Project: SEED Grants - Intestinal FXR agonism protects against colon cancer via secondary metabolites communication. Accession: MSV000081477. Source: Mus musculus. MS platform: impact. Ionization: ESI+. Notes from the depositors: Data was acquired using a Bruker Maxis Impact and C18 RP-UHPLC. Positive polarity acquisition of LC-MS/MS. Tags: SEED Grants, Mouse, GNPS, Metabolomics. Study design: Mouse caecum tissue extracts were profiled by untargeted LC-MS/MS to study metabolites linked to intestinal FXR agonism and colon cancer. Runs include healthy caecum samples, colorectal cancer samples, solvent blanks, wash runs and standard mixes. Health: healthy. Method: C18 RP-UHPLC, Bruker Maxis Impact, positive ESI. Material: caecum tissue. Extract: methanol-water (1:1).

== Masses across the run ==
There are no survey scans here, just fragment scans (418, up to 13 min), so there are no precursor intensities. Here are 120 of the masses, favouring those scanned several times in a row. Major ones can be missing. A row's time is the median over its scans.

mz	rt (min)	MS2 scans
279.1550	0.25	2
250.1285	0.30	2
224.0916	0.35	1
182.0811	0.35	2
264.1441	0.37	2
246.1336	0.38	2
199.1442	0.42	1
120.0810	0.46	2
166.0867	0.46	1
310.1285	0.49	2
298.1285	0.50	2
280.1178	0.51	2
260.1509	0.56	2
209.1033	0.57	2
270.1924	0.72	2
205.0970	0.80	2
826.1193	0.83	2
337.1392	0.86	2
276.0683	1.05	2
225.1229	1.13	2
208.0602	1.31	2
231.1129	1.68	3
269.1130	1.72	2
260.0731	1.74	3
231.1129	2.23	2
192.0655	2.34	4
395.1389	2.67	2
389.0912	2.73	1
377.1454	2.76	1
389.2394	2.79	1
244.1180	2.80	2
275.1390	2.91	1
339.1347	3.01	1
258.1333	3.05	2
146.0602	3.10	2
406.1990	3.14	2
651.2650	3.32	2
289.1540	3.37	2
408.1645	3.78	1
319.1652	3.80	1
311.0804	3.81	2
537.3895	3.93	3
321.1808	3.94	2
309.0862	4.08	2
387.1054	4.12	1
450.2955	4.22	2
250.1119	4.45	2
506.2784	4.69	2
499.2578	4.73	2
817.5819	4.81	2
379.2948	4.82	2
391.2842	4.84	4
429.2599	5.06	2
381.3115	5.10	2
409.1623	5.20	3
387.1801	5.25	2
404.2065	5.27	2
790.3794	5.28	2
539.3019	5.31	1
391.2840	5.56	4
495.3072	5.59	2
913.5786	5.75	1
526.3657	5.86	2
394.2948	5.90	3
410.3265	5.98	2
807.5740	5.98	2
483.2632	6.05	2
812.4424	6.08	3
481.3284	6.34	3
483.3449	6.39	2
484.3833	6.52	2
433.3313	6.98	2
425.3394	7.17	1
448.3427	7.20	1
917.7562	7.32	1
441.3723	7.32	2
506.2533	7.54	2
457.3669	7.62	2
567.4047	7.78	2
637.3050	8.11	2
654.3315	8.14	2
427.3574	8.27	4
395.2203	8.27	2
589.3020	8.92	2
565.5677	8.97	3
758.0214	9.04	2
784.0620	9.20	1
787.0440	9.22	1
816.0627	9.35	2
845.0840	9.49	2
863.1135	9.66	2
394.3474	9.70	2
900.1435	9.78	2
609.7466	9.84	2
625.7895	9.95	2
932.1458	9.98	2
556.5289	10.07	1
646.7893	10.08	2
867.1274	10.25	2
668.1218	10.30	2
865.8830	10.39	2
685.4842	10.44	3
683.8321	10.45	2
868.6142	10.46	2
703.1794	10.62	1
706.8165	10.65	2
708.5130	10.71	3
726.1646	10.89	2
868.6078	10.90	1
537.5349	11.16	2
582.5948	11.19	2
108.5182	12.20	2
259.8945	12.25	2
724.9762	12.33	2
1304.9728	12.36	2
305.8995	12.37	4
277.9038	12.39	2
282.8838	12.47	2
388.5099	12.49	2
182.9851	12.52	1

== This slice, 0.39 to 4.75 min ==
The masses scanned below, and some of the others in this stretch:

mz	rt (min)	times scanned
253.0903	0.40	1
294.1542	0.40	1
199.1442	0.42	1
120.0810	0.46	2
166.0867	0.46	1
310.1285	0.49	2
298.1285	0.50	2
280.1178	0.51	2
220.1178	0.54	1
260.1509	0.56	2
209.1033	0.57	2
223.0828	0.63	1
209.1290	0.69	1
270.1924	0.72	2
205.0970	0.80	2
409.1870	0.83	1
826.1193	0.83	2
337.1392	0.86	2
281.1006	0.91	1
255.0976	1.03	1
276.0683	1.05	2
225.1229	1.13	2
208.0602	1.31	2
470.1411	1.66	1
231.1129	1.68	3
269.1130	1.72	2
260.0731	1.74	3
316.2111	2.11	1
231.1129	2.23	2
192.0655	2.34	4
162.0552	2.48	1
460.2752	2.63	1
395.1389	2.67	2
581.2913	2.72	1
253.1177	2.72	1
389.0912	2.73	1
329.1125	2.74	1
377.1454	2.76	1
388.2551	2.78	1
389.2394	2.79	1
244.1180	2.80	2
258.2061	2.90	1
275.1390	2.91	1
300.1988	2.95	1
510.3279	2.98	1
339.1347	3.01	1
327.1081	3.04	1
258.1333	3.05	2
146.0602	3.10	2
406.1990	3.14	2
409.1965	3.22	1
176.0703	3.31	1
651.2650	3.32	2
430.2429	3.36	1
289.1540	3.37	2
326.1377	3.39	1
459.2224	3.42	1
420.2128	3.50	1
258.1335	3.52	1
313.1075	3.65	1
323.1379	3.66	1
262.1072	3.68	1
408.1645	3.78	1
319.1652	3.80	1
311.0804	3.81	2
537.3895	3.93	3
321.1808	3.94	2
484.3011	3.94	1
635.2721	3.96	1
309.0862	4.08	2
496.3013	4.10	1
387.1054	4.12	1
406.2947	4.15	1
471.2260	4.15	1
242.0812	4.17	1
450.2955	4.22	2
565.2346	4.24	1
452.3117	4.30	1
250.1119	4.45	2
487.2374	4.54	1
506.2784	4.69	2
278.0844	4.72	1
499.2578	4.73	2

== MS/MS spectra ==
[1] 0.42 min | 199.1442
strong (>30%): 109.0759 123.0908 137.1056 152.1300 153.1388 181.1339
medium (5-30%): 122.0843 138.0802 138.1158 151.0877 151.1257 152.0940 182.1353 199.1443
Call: Ion formula probably C10H19N2O2+. This ion alone may not settle the call.
Assigned peaks:
- 109.0759 C6H9N2+
- 122.0843 C7H10N2+•
- 151.0877 C8H11N2O+
- 152.0940 C8H12N2O+•
- 153.1388 C9H17N2+
- 181.1339 C10H17N2O+
- 199.1443 C10H19N2O2+ (precursor)

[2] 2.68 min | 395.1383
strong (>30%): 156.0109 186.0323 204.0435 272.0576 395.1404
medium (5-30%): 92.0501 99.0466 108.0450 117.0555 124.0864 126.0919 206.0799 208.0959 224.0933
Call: Ion C17H23N4O5S+, likely [M+H]+ of C17H22N4O5S; structure open. Likely class: Benzene and substituted derivatives.
Assigned peaks:
- 92.0501 C6H6N+
- 108.0450 C6H6NO+
- 117.0555 C5H9O3+
- 124.0864 C6H10N3+
- 126.0919 C7H12NO+
- 156.0109 C6H6NO2S+
- 186.0323 C11H6O3+•
- 204.0435 C6H10N3O3S+
- 206.0799 C9H10N4O2+•
- 208.0959 C9H12N4O2+•
- 272.0576 C9H12N4O4S+•
- 395.1404 C17H23N4O5S+ (precursor)
Ranked candidates for C17H22N4O5S [M+H]+:
- Cc1cc(C)nc(NS(=O)(=O)c2ccc(NC3CC(O)C(CO)O3)cc2)n1 (in silico) (0.17)
- other (0.83)

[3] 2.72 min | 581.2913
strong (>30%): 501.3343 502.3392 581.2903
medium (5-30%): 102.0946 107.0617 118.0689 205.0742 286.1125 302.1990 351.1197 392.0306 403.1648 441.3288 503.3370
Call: Losses from the precursor: SO3 to 501.3343. Tentative formulas, best first: C26H49N2O8S2+ 0.12. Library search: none.

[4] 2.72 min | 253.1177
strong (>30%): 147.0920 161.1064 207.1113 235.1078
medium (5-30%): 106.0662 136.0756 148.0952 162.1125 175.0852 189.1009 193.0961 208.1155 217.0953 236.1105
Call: Ion C12H17N2O4+, likely [M+H]+ of C12H16N2O4; structure open. A better scan would help confirm this.
Assigned peaks:
- 106.0662 C7H8N+
- 136.0756 C8H10NO+
- 147.0920 C9H11N2+
- 235.1078 C12H15N2O3+
Ranked candidates for C12H16N2O4 [M+H]+:
- CC(N)C(=O)NC(Cc1ccc(O)cc1)C(=O)O (0.15)
- H-Beta-Ala-Tyr-OH, NCCC(=O)NC(Cc1ccc(O)cc1)C(=O)O (0.05)
- other (0.80)

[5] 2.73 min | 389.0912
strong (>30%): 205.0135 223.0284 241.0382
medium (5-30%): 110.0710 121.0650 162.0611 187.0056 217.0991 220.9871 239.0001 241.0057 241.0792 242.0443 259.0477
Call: Low-mass fragments fit 121.0650 C8H9O+, 110.0710 C5H8N3+. No formula scored well. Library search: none.

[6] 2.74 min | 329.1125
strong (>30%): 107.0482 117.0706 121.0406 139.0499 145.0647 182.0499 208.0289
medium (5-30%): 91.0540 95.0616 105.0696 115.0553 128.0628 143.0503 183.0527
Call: Low-mass fragments fit 139.0499 C6H7N2O2+, 117.0706 C9H9+, 105.0696 C8H9+, 91.0540 C7H7+. Possible markers: 91.0540 (benzyl or tropylium). No formula scored well. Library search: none.

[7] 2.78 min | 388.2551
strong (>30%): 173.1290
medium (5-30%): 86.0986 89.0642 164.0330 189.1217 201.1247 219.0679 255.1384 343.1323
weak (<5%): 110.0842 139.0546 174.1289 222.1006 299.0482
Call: Ion formula probably C17H34N5O5+.
Assigned peaks:
- 139.0546 C11H7+
- 173.1290 C8H17N2O2+
- 174.1289 C12H16N+
- 201.1247 C9H17N2O3+

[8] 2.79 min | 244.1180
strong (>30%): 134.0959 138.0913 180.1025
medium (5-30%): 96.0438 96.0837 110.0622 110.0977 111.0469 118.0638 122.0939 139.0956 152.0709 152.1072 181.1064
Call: Ion C11H18NO5+, likely [M+H]+ of C11H17NO5; structure open.
Assigned peaks:
- 96.0438 C5H6NO+
- 134.0959 C9H12N+
- 138.0913 C8H12NO+
- 152.0709 C8H10NO2+
- 152.1072 C9H14NO+
- 180.1025 C10H14NO2+

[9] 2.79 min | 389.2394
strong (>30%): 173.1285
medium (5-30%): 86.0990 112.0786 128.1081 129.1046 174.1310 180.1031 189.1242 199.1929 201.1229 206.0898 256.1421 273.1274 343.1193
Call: Ion formula probably C17H33N4O6+.
Assigned peaks:
- 128.1081 C7H14NO+
- 173.1285 C8H17N2O2+
- 180.1031 C10H14NO2+
- 189.1242 C8H17N2O3+
- 199.1929 C10H23N4+
- 201.1229 C9H17N2O3+

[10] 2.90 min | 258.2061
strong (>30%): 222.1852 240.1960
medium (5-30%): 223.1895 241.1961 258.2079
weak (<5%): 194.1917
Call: Ion C14H28NO3+, likely [M+H]+ of C14H27NO3; structure open.
Assigned peaks:
- 222.1852 C14H24NO+
- 240.1960 C14H26NO2+
- 258.2079 C14H28NO3+ (precursor)
Ranked candidates for C14H27NO3 [M+H]+:
- CC1NC(CCCCCCCC(=O)O)CCC1O (0.12)
- other (0.88)

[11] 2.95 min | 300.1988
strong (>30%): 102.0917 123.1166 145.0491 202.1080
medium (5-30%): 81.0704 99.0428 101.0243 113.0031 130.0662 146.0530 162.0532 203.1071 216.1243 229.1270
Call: Reads as magnesium adduct ion (MgC12H31NO4Na+).

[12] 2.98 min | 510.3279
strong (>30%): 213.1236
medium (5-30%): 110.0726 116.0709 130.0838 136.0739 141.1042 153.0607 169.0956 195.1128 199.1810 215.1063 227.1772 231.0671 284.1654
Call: Ion formula probably C25H44N5O6+.
Assigned peaks:
- 116.0709 C5H10NO2+
- 169.0956 C6H11N5O+•
- 195.1128 C10H15N2O2+
- 199.1810 C11H23N2O+
- 213.1236 C10H17N2O3+
- 215.1063 C14H15O2+
Ranked candidates for C25H43N5O6 [M+H]+:
- CC(C)CC(N)C(=O)NC(CC(C)C)C(=O)NC(C)C(=O)N1CCCC1C(=O)N1CCCC1C(=O)O (in silico) (0.12)
- other (0.88)

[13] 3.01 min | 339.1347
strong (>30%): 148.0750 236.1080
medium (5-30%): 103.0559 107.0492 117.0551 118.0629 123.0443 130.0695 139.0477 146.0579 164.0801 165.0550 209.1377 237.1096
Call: Ion C19H19N2O4+, likely [M+H]+ of C19H18N2O4; structure open. A better scan would help confirm this.
Assigned peaks:
- 107.0492 C7H7O+
- 117.0551 C5H9O3+
- 123.0443 C7H7O2+
- 148.0750 C9H10NO+
- 165.0550 C9H9O3+
- 236.1080 C16H14NO+

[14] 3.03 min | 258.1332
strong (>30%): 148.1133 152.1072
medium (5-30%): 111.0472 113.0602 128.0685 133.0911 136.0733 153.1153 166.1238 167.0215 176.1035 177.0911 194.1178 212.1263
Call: Ion formula probably C12H20NO5+. A better scan would help confirm this.
Assigned peaks:
- 113.0602 C6H9O2+
- 148.1133 C10H14N+
- 152.1072 C9H14NO+
- 166.1238 C10H16NO+
- 177.0911 C11H13O2+
- 194.1178 C11H16NO2+

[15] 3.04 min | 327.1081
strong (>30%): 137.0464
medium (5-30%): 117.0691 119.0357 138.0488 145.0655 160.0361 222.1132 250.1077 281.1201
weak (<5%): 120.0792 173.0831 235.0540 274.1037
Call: Tentative formulas, best first: C16H15N4O4+ 0.16. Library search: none.

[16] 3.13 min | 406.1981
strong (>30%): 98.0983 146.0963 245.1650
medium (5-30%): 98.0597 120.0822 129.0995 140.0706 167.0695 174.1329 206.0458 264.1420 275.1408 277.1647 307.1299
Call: Ion C20H28N3O6+, likely [M+H]+ of C20H27N3O6; structure open. A better scan would help confirm this.
Assigned peaks:
- 98.0597 C5H8NO+
- 140.0706 C7H10NO2+
- 146.0963 C10H12N+
- 167.0695 C7H9N3O2+•
- 206.0458 C10H8NO4+
- 245.1650 C15H21N2O+
- 275.1408 C15H19N2O3+
- 307.1299 C15H19N2O5+
Ranked candidates for C20H27N3O6 [M+H]+:
- Febarbamate, CCCCOCC(CN1C(=O)NC(=O)C(CC)(c2ccccc2)C1=O)OC(N)=O (0.34)
- CC(C)(C)OC(=O)N1CC(c2ccccc2)CC1C(=O)NC(CC(N)=O)C(=O)O (in silico) (0.04)
- other (0.62)

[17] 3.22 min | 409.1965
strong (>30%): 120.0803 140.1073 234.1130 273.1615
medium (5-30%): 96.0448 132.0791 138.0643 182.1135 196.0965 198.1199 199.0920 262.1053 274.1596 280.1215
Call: Low-mass fragments fit 140.1073 C8H14NO+, 120.0803 C8H10N+, 96.0448 C5H6NO+. Possible markers: 120.0803 (phenylalanine immonium). No formula scored well. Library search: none.

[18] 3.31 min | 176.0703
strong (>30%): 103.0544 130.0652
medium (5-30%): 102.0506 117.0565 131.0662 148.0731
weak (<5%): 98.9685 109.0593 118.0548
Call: Ion formula probably C10H10NO2+. This spectrum alone may not be enough to confirm it.
Assigned peaks:
- 103.0544 C8H7+
- 130.0652 C9H8N+
Ranked candidates for C10H9NO2 [M+H]+:
- Indole-3-acetic acid, O=C(O)Cc1c[nH]c2ccccc12 (0.45)
- other (0.55)

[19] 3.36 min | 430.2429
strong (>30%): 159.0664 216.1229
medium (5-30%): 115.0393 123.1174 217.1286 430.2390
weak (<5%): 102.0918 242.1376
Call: Likely COC(=O)CCC(=O)OCCN1C(C)(C)CC(OC(=O)CCC(=O)OC)CC1(C)C (C21H35NO8, [M+H]+). Likely class: Carboxylic acids and derivatives.
Assigned peaks:
- 102.0918 C5H12NO+
- 115.0393 C5H7O3+ from *C(=O)CCC(=O)OC
- 123.1174 C9H15+
- 159.0664 C7H11O4+ from *CCOC(=O)CCC(=O)OC
- 216.1229 C10H18NO4+
Ranked candidates for C21H35NO8 [M+H]+:
- COC(=O)CCC(=O)OCCN1C(C)(C)CC(OC(=O)CCC(=O)OC)CC1(C)C (0.76)
- other (0.24)

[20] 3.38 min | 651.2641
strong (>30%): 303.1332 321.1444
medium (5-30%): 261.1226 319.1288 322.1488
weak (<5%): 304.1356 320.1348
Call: Ion formula probably C33H39N4O10+.
Assigned peaks:
- 303.1332 C16H19N2O4+
- 319.1288 C16H19N2O5+
- 320.1348 C13H22NO8+
- 321.1444 C16H21N2O5+

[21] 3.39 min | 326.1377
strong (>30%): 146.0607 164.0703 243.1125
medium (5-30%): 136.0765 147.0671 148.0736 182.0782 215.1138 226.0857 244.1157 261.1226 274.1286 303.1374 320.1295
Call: Ion C19H20NO4+, likely [M+H]+ of C19H19NO4; structure open. A better scan would help confirm this.
Assigned peaks:
- 136.0765 C8H10NO+
- 146.0607 C9H8NO+
- 164.0703 C9H10NO2+
- 226.0857 C14H12NO2+

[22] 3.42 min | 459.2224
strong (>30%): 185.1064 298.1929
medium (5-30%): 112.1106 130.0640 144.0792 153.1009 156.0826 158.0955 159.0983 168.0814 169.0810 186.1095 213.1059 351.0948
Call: No formula scored well. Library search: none.

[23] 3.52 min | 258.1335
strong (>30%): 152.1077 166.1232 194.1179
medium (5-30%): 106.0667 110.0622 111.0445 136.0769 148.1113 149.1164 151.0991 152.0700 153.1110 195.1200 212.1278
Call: Composition C12H20NO5+; not identified further. A better scan would help confirm this.
Assigned peaks:
- 111.0445 C6H7O2+
- 136.0769 C8H10NO+
- 152.0700 C8H10NO2+
- 152.1077 C9H14NO+
- 166.1232 C10H16NO+
- 194.1179 C11H16NO2+
- 212.1278 C11H18NO3+

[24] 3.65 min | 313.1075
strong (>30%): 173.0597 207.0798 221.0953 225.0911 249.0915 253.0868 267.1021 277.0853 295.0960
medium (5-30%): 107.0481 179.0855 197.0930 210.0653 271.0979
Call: Ion C18H17O5+, likely [M+H]+ of C18H16O5; structure open.
Assigned peaks:
- 173.0597 C11H9O2+
- 179.0855 C14H11+
- 225.0911 C15H13O2+
- 249.0915 C17H13O2+
- 253.0868 C16H13O3+
- 267.1021 C17H15O3+
- 271.0979 C16H15O4+
- 277.0853 C18H13O3+
- 295.0960 C18H15O4+

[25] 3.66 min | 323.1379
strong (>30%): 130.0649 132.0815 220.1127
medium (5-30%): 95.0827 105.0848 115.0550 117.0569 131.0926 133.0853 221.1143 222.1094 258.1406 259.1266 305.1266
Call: Ion C19H19N2O3+, likely [M+H]+ of C19H18N2O3; structure open. A better scan would help confirm this.
Assigned peaks:
- 115.0550 C9H7+
- 130.0649 C9H8N+
- 132.0815 C9H10N+
- 220.1127 C16H14N+

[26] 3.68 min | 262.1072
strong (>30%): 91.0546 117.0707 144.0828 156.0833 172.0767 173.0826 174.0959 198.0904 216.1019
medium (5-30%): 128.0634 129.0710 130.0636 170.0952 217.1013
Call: Composition C14H16NO4+; not identified further. A better scan would help confirm this.
Assigned peaks:
- 91.0546 C7H7+
- 117.0707 C9H9+
- 129.0710 C10H9+
- 172.0767 C11H10NO+
- 216.1019 C13H14NO2+

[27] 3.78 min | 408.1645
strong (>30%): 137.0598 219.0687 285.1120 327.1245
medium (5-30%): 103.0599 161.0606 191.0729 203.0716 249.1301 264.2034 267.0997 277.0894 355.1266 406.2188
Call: Ion formula probably C20H26NO8+.
Assigned peaks:
- 137.0598 C8H9O2+
- 161.0606 C10H9O2+
- 191.0729 C14H9N+•
- 203.0716 C12H11O3+
- 219.0687 C15H9NO+•
- 285.1120 C17H17O4+
- 327.1245 C19H19O5+
- 355.1266 C16H21NO8+•

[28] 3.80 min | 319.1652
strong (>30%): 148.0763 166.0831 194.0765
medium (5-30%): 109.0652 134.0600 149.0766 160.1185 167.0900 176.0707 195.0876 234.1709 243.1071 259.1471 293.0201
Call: Ion C17H23N2O4+, likely [M+H]+ of C17H22N2O4; structure open. A better scan would help confirm this.
Assigned peaks:
- 109.0652 C7H9O+
- 134.0600 C8H8NO+
- 148.0763 C9H10NO+
- 176.0707 C10H10NO2+

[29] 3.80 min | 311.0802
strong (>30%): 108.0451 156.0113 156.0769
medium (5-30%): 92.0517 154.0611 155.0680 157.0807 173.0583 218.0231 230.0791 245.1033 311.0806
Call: Likely Sulfadimethoxine, COc1cc(NS(=O)(=O)c2ccc(N)cc2)nc(OC)n1 (C12H14N4O4S, [M+H]+). Likely class: Benzene and substituted derivatives.
Assigned peaks:
- 108.0451 C6H6NO+
- 154.0611 C6H8N3O2+ from *Nc1cc(OC)nc(OC)n1
- 156.0113 C6H6NO2S+ from *S(=O)(=O)c1ccc(N)cc1
- 156.0769 C6H10N3O2+ from *Nc1cc(OC)nc(OC)n1
- 173.0583 C9H7N3O+•
- 218.0231 C6H8N3O4S+ from *S(=O)(=O)Nc1cc(OC)nc(OC)n1
- 245.1033 C12H13N4O2+
- 311.0806 C12H15N4O4S+ (precursor)
Ranked candidates for C12H14N4O4S [M+H]+:
- Sulfadimethoxine, COc1cc(NS(=O)(=O)c2ccc(N)cc2)nc(OC)n1 (0.79)
- sulphamoprine, COc1cc(OC)nc(NS(=O)(=O)c2ccc(N)cc2)n1 (0.09)
- Sulfadoxine, COc1ncnc(NS(=O)(=O)c2ccc(N)cc2)c1OC (0.05)
- other (0.07)

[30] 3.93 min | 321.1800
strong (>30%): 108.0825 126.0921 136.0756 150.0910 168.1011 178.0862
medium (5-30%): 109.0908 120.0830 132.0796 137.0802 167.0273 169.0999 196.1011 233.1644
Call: Ion formula probably C17H25N2O4+. A better scan would help confirm this.

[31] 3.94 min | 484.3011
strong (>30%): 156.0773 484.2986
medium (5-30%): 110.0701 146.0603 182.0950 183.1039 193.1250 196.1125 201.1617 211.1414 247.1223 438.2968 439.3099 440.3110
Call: Losses from the precursor: CO2 to 440.3110, CH2O2 to 438.2968. No formula scored well. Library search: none.

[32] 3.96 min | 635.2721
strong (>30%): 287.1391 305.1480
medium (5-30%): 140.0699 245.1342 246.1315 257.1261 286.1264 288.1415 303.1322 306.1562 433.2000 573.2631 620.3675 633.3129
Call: Ion C33H39N4O9+, likely [M+H]+ of C33H38N4O9; structure open.
Assigned peaks:
- 287.1391 C16H19N2O3+
- 303.1322 C13H21NO7+•
- 306.1562 C13H24NO7+

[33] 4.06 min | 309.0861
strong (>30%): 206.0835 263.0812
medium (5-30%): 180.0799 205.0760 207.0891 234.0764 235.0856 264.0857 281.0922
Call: Likely Flazin, O=C(O)c1cc2c([nH]c3ccccc32)c(-c2ccc(CO)o2)n1 (C17H12N2O4, [M+H]+). Likely class: Harmala alkaloids.
Assigned peaks:
- 205.0760 C14H9N2+
- 206.0835 C14H10N2+•
- 263.0812 C16H11N2O2+
- 281.0922 C16H13N2O3+
Ranked candidates for C17H12N2O4 [M+H]+:
- Flazin, O=C(O)c1cc2c([nH]c3ccccc32)c(-c2ccc(CO)o2)n1 (0.81)
- other (0.19)

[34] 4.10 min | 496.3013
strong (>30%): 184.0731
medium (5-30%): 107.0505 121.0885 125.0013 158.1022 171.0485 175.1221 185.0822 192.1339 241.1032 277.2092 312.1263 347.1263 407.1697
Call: Tentatively the lipid PC 15:0 (C23H46NO8P, [M+H]+). A better scan would help confirm this.
Assigned peaks:
- 184.0731 C5H15NO4P+

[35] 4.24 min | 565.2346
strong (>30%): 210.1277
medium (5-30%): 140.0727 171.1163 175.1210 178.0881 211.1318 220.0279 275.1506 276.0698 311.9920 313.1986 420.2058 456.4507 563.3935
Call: Ion formula probably C22H37N4O13+.
Assigned peaks:
- 171.1163 C13H15+
- 210.1277 C15H16N+
- 313.1986 C12H29N2O7+

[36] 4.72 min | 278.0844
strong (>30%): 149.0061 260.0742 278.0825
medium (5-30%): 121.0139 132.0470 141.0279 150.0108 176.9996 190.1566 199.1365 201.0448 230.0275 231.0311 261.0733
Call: Losses from the precursor: H2O to 260.0742. Tentative formulas, best first: C14H16NO3S+ 0.63. The first would be C14H15NO3S as [M+H]+. Assuming C14H16NO3S+: fragment formulas: 260.0742 C14H14NO2S+, 230.0275 C12H8NO2S+, 149.0061 C8H5OS+. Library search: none.

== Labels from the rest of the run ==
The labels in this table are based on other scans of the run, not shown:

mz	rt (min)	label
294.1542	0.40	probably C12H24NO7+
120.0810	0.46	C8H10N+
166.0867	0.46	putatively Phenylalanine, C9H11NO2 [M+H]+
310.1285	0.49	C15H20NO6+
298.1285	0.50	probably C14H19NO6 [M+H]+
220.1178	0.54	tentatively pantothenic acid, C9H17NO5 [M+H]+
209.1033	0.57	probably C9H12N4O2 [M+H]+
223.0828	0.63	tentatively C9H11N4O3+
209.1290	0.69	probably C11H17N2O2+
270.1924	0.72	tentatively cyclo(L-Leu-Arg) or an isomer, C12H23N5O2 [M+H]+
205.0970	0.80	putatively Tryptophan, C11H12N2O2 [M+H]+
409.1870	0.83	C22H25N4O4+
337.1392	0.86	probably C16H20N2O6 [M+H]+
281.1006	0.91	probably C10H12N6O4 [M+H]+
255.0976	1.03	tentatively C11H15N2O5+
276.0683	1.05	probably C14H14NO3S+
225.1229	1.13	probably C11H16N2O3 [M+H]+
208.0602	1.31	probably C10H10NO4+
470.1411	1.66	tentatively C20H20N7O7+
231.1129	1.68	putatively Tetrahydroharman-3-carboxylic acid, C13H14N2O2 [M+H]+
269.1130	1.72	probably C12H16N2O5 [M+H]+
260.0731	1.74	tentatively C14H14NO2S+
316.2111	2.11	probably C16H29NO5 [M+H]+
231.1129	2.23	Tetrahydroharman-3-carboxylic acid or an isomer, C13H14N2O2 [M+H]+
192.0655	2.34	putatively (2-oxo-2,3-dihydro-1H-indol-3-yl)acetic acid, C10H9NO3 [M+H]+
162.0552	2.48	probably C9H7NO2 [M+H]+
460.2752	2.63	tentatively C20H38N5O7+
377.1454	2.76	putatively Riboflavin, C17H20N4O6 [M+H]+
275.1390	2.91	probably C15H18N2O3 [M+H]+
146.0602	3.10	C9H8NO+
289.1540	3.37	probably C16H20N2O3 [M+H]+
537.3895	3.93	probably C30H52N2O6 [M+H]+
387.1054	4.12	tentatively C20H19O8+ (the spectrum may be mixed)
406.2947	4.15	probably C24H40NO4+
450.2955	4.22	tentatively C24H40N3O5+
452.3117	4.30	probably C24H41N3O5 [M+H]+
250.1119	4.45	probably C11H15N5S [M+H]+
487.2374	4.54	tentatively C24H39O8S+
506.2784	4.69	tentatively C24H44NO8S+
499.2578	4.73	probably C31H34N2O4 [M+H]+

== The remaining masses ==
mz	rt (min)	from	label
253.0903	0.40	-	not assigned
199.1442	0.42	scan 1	tentatively C10H19N2O2+
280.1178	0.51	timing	probably [M+H-H2O]+ of the molecule that gives 298.1285 (C14H19NO6)
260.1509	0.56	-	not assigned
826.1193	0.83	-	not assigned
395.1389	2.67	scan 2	probably C17H22N4O5S [M+H]+
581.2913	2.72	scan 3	not assigned
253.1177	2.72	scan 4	probably C12H16N2O4 [M+H]+
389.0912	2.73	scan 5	not assigned
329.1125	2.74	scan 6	not assigned
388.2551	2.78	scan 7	tentatively C17H34N5O5+
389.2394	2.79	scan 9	tentatively C17H33N4O6+
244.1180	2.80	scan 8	probably C11H17NO5 [M+H]+
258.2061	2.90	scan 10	probably C14H27NO3 [M+H]+
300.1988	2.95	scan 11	probably a magnesium adduct ion
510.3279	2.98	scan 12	tentatively C25H44N5O6+
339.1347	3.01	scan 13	probably C19H18N2O4 [M+H]+
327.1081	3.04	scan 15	not assigned
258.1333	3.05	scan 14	tentatively C12H20NO5+
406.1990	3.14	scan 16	probably C20H27N3O6 [M+H]+
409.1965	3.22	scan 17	not assigned
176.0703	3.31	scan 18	tentatively C10H10NO2+
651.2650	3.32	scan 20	tentatively C33H39N4O10+
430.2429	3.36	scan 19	likely COC(=O)CCC(=O)OCCN1C(C)(C)CC(OC(=O)CCC(=O)OC)CC1(C)C, C21H35NO8 [M+H]+, usually a lab contaminant
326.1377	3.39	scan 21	probably C19H19NO4 [M+H]+
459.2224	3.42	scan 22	not assigned
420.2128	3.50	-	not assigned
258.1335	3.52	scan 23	probably C12H20NO5+
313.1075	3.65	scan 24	probably C18H16O5 [M+H]+
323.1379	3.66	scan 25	probably C19H18N2O3 [M+H]+
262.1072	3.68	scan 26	probably C14H16NO4+
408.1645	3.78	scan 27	tentatively C20H26NO8+
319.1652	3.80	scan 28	probably C17H22N2O4 [M+H]+
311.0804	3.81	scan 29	likely Sulfadimethoxine, C12H14N4O4S [M+H]+, often an added standard
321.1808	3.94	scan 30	tentatively C17H25N2O4+
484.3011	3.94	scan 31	not assigned
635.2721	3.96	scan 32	probably C33H38N4O9 [M+H]+
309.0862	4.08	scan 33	likely Flazin, C17H12N2O4 [M+H]+
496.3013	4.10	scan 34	tentatively PC 15:0, C23H46NO8P [M+H]+
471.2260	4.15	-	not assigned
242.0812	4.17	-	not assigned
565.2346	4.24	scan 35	tentatively C22H37N4O13+
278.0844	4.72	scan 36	not assigned

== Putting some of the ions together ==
- At 0.50 min, 2 masses probably come from one molecule, C14H19NO6: 298.1285 [M+H]+ and 280.1178 [M+H-H2O]+.